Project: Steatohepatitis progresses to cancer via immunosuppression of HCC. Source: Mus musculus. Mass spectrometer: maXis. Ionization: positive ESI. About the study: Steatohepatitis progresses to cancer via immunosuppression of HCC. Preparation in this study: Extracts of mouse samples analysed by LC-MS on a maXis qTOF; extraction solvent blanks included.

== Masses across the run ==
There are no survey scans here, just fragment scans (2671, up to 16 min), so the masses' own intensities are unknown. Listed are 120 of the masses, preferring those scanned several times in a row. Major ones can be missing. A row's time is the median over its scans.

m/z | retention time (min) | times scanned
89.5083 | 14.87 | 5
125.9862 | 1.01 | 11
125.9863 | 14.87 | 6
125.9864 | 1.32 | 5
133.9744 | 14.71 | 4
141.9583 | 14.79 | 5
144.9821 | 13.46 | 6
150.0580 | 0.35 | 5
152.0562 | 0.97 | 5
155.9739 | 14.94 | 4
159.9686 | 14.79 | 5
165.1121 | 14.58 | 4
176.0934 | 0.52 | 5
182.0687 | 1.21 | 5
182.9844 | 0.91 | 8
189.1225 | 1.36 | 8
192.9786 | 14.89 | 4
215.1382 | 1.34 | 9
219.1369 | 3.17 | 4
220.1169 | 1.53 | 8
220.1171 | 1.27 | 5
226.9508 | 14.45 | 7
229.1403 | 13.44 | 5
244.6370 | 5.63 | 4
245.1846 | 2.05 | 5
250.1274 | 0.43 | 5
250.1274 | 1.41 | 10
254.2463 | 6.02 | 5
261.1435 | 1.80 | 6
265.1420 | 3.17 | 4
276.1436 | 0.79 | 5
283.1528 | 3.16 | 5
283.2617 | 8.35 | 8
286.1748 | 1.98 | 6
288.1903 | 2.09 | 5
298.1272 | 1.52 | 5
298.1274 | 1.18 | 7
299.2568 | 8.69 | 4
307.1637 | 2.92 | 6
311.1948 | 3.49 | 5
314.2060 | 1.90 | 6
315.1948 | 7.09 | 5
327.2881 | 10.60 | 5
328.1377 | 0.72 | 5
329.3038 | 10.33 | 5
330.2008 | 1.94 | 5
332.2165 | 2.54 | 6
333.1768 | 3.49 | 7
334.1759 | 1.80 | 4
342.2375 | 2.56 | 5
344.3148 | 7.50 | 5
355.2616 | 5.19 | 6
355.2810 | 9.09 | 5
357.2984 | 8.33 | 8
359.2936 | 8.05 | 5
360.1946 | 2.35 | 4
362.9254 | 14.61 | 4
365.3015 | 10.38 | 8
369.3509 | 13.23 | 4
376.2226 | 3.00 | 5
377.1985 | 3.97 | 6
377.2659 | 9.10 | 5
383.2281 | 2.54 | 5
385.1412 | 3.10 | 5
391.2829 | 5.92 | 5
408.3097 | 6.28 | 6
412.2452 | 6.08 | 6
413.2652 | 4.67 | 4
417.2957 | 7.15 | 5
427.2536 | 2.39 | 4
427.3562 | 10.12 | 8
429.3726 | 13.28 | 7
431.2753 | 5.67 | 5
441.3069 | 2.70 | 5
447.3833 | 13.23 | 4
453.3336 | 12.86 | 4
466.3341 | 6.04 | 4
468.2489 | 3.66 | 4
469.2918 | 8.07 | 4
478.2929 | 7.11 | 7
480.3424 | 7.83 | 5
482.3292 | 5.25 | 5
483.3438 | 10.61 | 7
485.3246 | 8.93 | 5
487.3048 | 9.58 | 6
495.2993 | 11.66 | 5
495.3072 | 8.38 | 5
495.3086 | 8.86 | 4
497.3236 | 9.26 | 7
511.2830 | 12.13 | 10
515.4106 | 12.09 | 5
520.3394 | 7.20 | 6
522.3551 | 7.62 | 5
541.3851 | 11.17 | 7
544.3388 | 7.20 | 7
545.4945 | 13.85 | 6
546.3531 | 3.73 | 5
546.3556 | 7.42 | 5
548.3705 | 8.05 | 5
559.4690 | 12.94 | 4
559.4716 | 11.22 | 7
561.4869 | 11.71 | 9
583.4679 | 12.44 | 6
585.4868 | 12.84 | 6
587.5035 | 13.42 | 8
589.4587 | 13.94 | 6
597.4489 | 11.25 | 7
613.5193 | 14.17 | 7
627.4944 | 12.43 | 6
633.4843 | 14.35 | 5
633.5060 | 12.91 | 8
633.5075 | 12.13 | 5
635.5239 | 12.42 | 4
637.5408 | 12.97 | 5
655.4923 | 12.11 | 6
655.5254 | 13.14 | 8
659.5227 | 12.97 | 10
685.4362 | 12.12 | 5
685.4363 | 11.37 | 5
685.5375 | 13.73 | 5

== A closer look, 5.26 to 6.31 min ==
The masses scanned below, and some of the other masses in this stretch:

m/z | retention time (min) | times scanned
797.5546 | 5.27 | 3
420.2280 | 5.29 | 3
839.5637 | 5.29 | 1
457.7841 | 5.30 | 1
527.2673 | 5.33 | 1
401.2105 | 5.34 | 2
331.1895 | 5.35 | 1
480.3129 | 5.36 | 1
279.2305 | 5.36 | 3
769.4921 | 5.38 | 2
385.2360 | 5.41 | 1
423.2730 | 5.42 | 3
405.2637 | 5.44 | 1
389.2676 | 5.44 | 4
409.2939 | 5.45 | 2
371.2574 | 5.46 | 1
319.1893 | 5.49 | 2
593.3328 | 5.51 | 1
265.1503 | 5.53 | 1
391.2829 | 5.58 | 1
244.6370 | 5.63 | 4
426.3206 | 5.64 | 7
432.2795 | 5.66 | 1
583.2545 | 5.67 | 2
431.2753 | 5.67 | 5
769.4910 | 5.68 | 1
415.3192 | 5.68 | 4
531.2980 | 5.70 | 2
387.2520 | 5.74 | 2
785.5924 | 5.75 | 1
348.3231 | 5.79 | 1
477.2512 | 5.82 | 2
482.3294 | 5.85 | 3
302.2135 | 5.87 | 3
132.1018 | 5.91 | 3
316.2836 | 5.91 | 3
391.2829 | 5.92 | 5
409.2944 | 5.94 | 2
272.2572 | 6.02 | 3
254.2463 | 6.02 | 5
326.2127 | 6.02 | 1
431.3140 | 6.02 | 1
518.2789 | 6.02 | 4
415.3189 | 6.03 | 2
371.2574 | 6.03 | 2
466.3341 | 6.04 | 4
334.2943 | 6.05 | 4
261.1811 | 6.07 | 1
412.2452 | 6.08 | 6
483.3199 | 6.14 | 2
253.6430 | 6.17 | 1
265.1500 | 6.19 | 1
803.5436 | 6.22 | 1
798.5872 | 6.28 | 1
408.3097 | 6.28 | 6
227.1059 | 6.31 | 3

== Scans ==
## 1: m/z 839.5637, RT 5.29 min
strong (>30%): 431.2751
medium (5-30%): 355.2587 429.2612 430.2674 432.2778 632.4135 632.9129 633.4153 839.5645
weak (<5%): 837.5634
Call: The ion is C48H80NaO10+. Confidence 1.00. Likely class: Steroids and steroid derivatives.

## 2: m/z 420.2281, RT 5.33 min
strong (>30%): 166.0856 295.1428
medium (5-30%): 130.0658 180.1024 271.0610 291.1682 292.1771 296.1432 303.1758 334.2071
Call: Best ion formula, uncertain: C25H30N3O3+. A better scan would help confirm this. Confidence 0.80.
Peak assignments:
  130.0658 C9H8N+
  166.0856 C9H12NO2+
  180.1024 C10H14NO2+
  291.1682 C16H23N2O3+ (C9H7N lost)
  295.1428 C18H19N2O2+ (C7H11NO lost)
  296.1432 C22H18N+
  303.1758 C22H23O+ (C3H7N3O2 lost)

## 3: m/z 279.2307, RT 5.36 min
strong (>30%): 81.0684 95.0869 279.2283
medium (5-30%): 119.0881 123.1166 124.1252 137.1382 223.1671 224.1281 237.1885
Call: Best ion formula, uncertain: C18H31O2+. Much of the strong signal is not assigned to this ion.

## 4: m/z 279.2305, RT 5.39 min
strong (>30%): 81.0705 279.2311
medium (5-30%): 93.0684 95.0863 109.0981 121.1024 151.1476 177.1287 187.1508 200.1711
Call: The ion is C18H31O2+.

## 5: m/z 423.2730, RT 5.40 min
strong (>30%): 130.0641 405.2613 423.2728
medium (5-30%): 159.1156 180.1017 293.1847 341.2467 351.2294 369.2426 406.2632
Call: Best ion formula, uncertain: C24H39O6+. A better scan would help confirm this. Confidence 0.81.
Peak assignments:
  159.1156 C12H15+
  341.2467 C23H33O2+
  351.2294 C24H31O2+
  369.2426 C24H33O3+ (3 H2O lost)
  405.2613 C24H37O5+ (H2O lost)
  423.2728 C24H39O6+ precursor

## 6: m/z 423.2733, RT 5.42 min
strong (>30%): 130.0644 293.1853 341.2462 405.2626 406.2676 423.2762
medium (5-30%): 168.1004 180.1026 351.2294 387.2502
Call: Best ion formula, uncertain: C24H39O6+. A better scan would help confirm this. Confidence 0.81.
Peak assignments:
  341.2462 C23H33O2+
  351.2294 C24H31O2+
  387.2502 C24H35O4+ (2 H2O lost)
  405.2626 C24H37O5+ (H2O lost)
  423.2762 C24H39O6+ precursor

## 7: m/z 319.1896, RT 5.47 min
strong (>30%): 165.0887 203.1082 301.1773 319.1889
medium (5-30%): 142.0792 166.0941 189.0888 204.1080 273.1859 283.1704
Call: Ion C19H27O4+, likely [M+H]+ of C19H26O4; structure open.

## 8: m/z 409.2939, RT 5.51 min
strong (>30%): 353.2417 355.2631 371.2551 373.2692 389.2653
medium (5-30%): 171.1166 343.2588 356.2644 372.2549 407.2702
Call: Likely Muricholic acid, CC(CCC(=O)O)C1CCC2C3C(O)C(O)C4CC(O)CCC4(C)C3CCC12C or a close isomer (C24H40O5, [M+H]+).

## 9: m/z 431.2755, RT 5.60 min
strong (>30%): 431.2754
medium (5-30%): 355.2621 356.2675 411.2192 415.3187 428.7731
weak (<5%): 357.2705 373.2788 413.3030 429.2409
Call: Best ion formula, uncertain: C24H40NaO5+.

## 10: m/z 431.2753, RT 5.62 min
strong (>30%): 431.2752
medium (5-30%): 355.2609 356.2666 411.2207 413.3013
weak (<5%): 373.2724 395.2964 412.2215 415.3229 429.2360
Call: Best ion formula, uncertain: C24H40NaO5+. A better scan would help confirm this.

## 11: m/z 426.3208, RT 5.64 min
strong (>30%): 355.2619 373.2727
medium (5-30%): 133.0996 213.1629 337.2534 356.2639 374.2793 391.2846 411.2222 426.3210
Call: [M+NH4]+ of C24H40O5. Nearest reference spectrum cholic acid, CC(CCC(=O)O)C1CCC2C3C(O)CC4CC(O)CCC4(C)C3CC(O)C12C; the fit is partial, so an isomer is as likely. Class: Steroids and steroid derivatives.
Peak assignments:
  133.0996 C10H13+
  213.1629 C16H21+
  337.2534 C24H33O+
  355.2619 C24H35O2+
  373.2727 C24H37O3+ (2 H2O + NH3 lost)
  391.2846 C24H39O4+ (H2O + NH3 lost)
  426.3210 C24H44NO5+ precursor

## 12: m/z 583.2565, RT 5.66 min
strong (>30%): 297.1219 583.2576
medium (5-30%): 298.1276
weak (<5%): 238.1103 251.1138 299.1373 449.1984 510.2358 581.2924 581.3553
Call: Best ion formula, uncertain: C33H35N4O6+. Confidence 0.68.
Peak assignments:
  251.1138 C11H15N4O3+
  297.1219 C17H17N2O3+
  510.2358 C31H32N3O4+ (C2H3NO2 lost)
  583.2576 C33H35N4O6+ precursor

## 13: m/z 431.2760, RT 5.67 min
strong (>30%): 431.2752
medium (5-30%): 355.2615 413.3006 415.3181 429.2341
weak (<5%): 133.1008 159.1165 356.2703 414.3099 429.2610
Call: Appears at about the same time as scan 11, and together they fit one molecule, C24H40O5, as [M+NH4]+ there and [M+Na]+ here. So this ion is probably C24H40NaO5+.

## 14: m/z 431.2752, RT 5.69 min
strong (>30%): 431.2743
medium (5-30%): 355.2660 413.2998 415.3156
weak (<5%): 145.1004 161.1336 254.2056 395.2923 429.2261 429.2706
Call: Elutes with scan 11, and together they fit one molecule, C24H40O5, as [M+NH4]+ there and [M+Na]+ here. So this ion is probably C24H40NaO5+.

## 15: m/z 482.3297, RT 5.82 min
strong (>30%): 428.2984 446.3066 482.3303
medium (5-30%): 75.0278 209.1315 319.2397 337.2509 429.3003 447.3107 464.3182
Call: [M+H]+ of C27H47NO4S; a weak lead is CSCCNC(=O)CCC(C)C1CCC2C3C(O)CC4CC(O)CCC4(C)C3CC(O)C12C or something close to it. Confidence 0.52. Likely class: Steroids and steroid derivatives.
Peak assignments:
  209.1315 C16H17+
  319.2397 C24H31+
  337.2509 C24H33O+
  428.2984 C27H42NOS+ (3 H2O lost)
  446.3066 C27H44NO2S+ (2 H2O lost)
  464.3182 C27H46NO3S+ (H2O lost)
  482.3303 C27H48NO4S+ precursor
Candidates for C27H47NO4S [M+H]+, with the chance of each:
  41% CSCCNC(=O)CCC(C)C1CCC2C3C(O)CC4CC(O)CCC4(C)C3CC(O)C12C
  12% CSCCNC(=O)CCC(C)C1CCC2C3C(O)C(O)C4CC(O)CCC4(C)C3CCC12C
  47% something else

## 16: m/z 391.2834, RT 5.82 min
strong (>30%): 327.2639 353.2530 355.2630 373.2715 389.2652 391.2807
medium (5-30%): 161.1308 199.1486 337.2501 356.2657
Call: The ion is C24H39O4+. Confidence 1.00. Likely class: Steroids and steroid derivatives.
Peak assignments:
  161.1308 C12H17+
  199.1486 C15H19+ (C9H20O4 lost)
  327.2639 C23H35O+ (CH2O2 + H2O lost)
  337.2501 C24H33O+ (3 H2O lost)
  355.2630 C24H35O2+ (2 H2O lost)
  373.2715 C24H37O3+ (H2O lost)
  391.2807 C24H39O4+ precursor

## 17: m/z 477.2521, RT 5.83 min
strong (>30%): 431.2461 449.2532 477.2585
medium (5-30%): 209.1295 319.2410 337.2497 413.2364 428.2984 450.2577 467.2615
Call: Precursor loses CH2O2 to 431.2461, CH2O2 + H2O to 413.2364. Ranked ion formulas (unconfirmed): C25H38N2O5P+, score 0.11. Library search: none.

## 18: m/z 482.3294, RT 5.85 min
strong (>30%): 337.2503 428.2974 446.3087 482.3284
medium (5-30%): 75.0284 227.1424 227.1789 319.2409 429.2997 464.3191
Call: [M+H]+ of C27H47NO4S; a weak lead is CSCCNC(=O)CCC(C)C1CCC2C3C(O)CC4CC(O)CCC4(C)C3CC(O)C12C or something close to it. Confidence 0.52. Likely class: Steroids and steroid derivatives.
Peak assignments:
  227.1424 C16H19O+
  227.1789 C17H23+
  319.2409 C24H31+
  337.2503 C24H33O+
  428.2974 C27H42NOS+ (3 H2O lost)
  446.3087 C27H44NO2S+ (2 H2O lost)
  464.3191 C27H46NO3S+ (H2O lost)
  482.3284 C27H48NO4S+ precursor
Candidates for C27H47NO4S [M+H]+, with the chance of each:
  41% CSCCNC(=O)CCC(C)C1CCC2C3C(O)CC4CC(O)CCC4(C)C3CC(O)C12C
  12% CSCCNC(=O)CCC(C)C1CCC2C3C(O)C(O)C4CC(O)CCC4(C)C3CCC12C
  47% something else

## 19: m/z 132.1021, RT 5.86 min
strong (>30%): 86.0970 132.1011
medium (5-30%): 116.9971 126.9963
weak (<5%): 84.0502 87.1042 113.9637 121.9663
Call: [M+H]+ of C6H13NO2; a weak lead is Leucine, CC(C)CC(N)C(=O)O or something close to it. Confidence 0.62. Likely class: Carboxylic acids and derivatives.
Peak assignments:
  86.0970 C5H12N+ (CH2O2 lost)
  132.1011 C6H14NO2+ precursor

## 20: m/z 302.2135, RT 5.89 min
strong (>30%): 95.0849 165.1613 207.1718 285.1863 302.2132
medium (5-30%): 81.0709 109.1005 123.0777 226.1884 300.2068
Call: Best ion formula, uncertain: C19H28NO2+. A better scan would help confirm this.

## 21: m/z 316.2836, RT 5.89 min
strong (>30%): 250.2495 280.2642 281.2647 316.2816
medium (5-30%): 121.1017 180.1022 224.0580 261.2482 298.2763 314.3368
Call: Best ion formula, uncertain: C18H38NO3+.

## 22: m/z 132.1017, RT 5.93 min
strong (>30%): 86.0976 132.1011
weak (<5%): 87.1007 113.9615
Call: [M+H]+ of C6H13NO2; a weak lead is Leucine, CC(C)CC(N)C(=O)O or something close to it. Confidence 0.61. Likely class: Carboxylic acids and derivatives.
Peak assignments:
  86.0976 C5H12N+ (CH2O2 lost)
  132.1011 C6H14NO2+ precursor

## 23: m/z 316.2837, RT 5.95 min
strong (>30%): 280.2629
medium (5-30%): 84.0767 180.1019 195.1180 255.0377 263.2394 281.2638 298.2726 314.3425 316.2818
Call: Best ion formula, uncertain: C18H38NO3+.

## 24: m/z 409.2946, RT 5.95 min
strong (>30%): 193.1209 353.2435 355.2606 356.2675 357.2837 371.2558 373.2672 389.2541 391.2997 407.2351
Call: Best ion formula, uncertain: C24H41O5+. Much of the strong signal is not assigned to this ion.

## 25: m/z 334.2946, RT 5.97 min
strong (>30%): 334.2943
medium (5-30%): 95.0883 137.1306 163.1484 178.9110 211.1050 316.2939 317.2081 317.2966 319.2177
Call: Best ion formula, uncertain: C18H40NO4+. A better scan would help confirm this.

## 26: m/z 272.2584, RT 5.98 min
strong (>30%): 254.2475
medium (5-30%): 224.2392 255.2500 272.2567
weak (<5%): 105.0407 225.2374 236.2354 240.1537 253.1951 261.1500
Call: The ion is C16H34NO2+. A better scan would help confirm this. Confidence 0.97.
Peak assignments:
  254.2475 C16H32NO+ (H2O lost)
  272.2567 C16H34NO2+ precursor

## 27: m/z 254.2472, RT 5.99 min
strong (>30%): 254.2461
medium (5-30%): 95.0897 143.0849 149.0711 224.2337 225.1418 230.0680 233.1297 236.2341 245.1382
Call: Best ion formula, uncertain: C16H32NO+. A better scan would help confirm this.

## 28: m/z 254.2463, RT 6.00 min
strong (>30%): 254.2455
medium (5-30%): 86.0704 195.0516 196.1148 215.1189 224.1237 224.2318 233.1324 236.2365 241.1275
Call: Best ion formula, uncertain: C16H32NO+. A better scan would help confirm this.

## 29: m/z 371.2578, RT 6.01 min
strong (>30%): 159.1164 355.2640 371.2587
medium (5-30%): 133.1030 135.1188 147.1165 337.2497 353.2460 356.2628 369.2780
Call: Best ion formula, uncertain: C24H35O3+.

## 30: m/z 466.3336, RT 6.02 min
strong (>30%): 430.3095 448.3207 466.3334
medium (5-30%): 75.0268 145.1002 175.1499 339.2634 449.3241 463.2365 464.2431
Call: Precursor loses H2O to 448.3207, 2 H2O to 430.3095. Formula: undetermined. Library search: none.

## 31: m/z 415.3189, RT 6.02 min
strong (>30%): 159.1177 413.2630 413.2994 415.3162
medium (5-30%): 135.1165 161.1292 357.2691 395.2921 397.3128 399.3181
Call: Best ion formula, uncertain: C27H43O3+. Much of the strong signal is not assigned to this ion.

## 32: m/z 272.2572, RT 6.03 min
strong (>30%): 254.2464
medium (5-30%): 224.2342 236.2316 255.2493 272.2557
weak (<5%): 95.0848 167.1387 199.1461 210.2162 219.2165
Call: Ion C16H34NO2+, likely [M+H]+ of C16H33NO2; structure open. A better scan would help confirm this. Confidence 0.73.
Peak assignments:
  95.0848 C7H11+
  254.2464 C16H32NO+ (H2O lost)
  272.2557 C16H34NO2+ precursor

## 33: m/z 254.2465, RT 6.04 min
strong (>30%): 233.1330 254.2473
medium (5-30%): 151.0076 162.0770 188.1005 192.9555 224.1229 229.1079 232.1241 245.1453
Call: Best ion formula, uncertain: C16H32NO+. A better scan would help confirm this. Much of the strong signal is not assigned to this ion.

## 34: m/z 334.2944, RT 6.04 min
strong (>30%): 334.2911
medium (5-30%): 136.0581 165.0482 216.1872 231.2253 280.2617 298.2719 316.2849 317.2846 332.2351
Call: Best ion formula, uncertain: C18H40NO4+. A better scan would help confirm this.

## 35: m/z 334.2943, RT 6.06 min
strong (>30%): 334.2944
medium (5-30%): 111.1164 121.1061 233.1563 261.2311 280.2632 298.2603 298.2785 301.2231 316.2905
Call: Best ion formula, uncertain: C18H40NO4+. A better scan would help confirm this.

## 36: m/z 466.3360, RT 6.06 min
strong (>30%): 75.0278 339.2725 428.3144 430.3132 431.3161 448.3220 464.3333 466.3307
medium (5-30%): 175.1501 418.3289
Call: Best ion formula, uncertain: C27H48NO3S+. This spectrum alone may not be enough to confirm it. Confidence 0.58.
Peak assignments:
  75.0278 C3H7S+
  175.1501 C10H23S+
  339.2725 C21H39OS+ (C6H9NO2 lost)
  418.3289 C26H44NO3+ (CH4S lost)
  428.3144 C24H46NO3S+ (C3H2 lost)
  430.3132 C27H44NOS+ (2 H2O lost)
  448.3220 C27H46NO2S+ (H2O lost)
  466.3307 C27H48NO3S+ precursor
Candidates for C27H47NO3S [M+H]+, with the chance of each:
  11% CSCCNC(=O)CCC(C)C1CCC2C3C(O)CC4CC(O)CCC4(C)C3CCC12C
  4% CSCCNC(=O)CCC(C)C1CCC2C3CCC4CC(O)CCC4(C)C3CC(O)C12C
  3% CSCCNC(=O)CCC(C)C1CCC2C3CC(O)C4CC(O)CCC4(C)C3CCC12C (in silico)
  82% something else

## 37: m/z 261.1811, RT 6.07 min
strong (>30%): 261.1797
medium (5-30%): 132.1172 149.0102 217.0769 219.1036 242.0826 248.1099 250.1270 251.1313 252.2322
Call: Formula: undetermined. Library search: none.

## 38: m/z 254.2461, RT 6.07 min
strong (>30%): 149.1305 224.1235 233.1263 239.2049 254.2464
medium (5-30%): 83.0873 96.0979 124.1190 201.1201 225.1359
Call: Best ion formula, uncertain: C16H32NO+. A better scan would help confirm this. Much of the strong signal is not assigned to this ion.

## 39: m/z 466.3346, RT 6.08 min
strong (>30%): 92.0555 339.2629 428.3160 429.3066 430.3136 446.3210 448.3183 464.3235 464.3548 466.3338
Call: Precursor loses 2 H2O to 430.3136. Formula: undetermined. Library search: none.

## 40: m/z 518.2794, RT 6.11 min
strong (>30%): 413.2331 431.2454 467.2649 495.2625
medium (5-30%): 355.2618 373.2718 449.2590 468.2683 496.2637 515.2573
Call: Formula: undetermined. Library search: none.

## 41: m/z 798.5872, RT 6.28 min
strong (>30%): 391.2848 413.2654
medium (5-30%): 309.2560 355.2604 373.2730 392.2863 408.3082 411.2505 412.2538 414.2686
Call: Best ion formula, uncertain: C48H80NO8+. This ion alone may not settle the call. Confidence 0.83.
Peak assignments:
  309.2560 C23H33+
  355.2604 C24H35O2+
  373.2730 C24H37O3+
  391.2848 C24H39O4+
  408.3082 C24H42NO4+
  411.2505 C26H35O4+
  413.2654 C26H37O4+

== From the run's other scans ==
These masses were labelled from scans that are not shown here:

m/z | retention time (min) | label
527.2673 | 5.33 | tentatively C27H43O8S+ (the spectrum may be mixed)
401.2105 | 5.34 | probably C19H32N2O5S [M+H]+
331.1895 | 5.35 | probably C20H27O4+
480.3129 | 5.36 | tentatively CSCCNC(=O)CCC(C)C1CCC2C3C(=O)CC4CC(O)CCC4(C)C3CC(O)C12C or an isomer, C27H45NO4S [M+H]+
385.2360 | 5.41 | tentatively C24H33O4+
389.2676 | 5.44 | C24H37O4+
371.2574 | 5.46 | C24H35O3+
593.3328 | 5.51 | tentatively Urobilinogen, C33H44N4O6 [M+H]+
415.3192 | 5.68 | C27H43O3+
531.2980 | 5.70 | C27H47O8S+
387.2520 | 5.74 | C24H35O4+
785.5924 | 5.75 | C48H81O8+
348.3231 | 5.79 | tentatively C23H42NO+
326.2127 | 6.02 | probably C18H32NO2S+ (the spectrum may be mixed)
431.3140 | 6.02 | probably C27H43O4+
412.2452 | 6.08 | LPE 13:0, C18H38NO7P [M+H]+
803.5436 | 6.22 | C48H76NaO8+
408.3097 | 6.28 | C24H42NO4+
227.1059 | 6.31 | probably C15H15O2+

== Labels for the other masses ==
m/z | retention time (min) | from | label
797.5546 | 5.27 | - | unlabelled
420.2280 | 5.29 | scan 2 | tentatively C25H30N3O3+
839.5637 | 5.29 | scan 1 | C48H80NaO10+
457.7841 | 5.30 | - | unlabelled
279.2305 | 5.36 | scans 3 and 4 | tentatively C18H31O2+ (the spectrum may be mixed)
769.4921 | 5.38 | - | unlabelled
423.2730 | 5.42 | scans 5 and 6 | tentatively C24H39O6+
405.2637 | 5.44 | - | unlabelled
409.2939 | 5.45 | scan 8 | likely Muricholic acid or an isomer, C24H40O5 [M+H]+
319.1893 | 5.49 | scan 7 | probably C19H26O4 [M+H]+
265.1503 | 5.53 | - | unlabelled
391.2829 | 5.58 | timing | probably [M+H-H2O]+ of the molecule that gives 426.3206 (tentatively cholic acid or an isomer)
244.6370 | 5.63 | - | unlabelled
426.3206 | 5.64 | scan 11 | tentatively cholic acid or an isomer, C24H40O5 [M+NH4]+
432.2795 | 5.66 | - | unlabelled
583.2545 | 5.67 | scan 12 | tentatively C33H35N4O6+
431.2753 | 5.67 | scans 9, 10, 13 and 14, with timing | probably [M+Na]+ of the molecule that gives 426.3206 (tentatively cholic acid or an isomer)
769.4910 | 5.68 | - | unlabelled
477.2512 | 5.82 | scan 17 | unlabelled
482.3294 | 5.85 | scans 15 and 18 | tentatively CSCCNC(=O)CCC(C)C1CCC2C3C(O)CC4CC(O)CCC4(C)C3CC(O)C12C or an isomer, C27H47NO4S [M+H]+
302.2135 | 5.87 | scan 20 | tentatively C19H28NO2+
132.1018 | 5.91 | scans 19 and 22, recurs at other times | tentatively Leucine or an isomer, C6H13NO2 [M+H]+ (perhaps background, or a peak's tail)
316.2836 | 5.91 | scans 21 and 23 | tentatively C18H38NO3+
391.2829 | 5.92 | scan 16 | C24H39O4+
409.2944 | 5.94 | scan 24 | tentatively C24H41O5+ (the spectrum may be mixed)
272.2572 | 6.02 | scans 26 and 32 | probably C16H33NO2 [M+H]+
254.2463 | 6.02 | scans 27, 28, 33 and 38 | tentatively C16H32NO+
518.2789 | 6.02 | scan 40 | unlabelled
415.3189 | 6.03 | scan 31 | tentatively C27H43O3+ (the spectrum may be mixed)
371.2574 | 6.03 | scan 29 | tentatively C24H35O3+
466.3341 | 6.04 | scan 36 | tentatively C27H48NO3S+
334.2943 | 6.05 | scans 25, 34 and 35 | tentatively C18H40NO4+
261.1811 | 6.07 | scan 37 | unlabelled
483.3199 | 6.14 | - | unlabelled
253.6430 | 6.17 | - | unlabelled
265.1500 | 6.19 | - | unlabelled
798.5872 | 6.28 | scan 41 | tentatively C48H80NO8+

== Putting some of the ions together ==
- At 5.64 min, 3 masses probably come from one molecule, tentatively cholic acid or an isomer (C24H40O5): 426.3206 [M+NH4]+, 431.2753 [M+Na]+ and 391.2829 [M+H-H2O]+.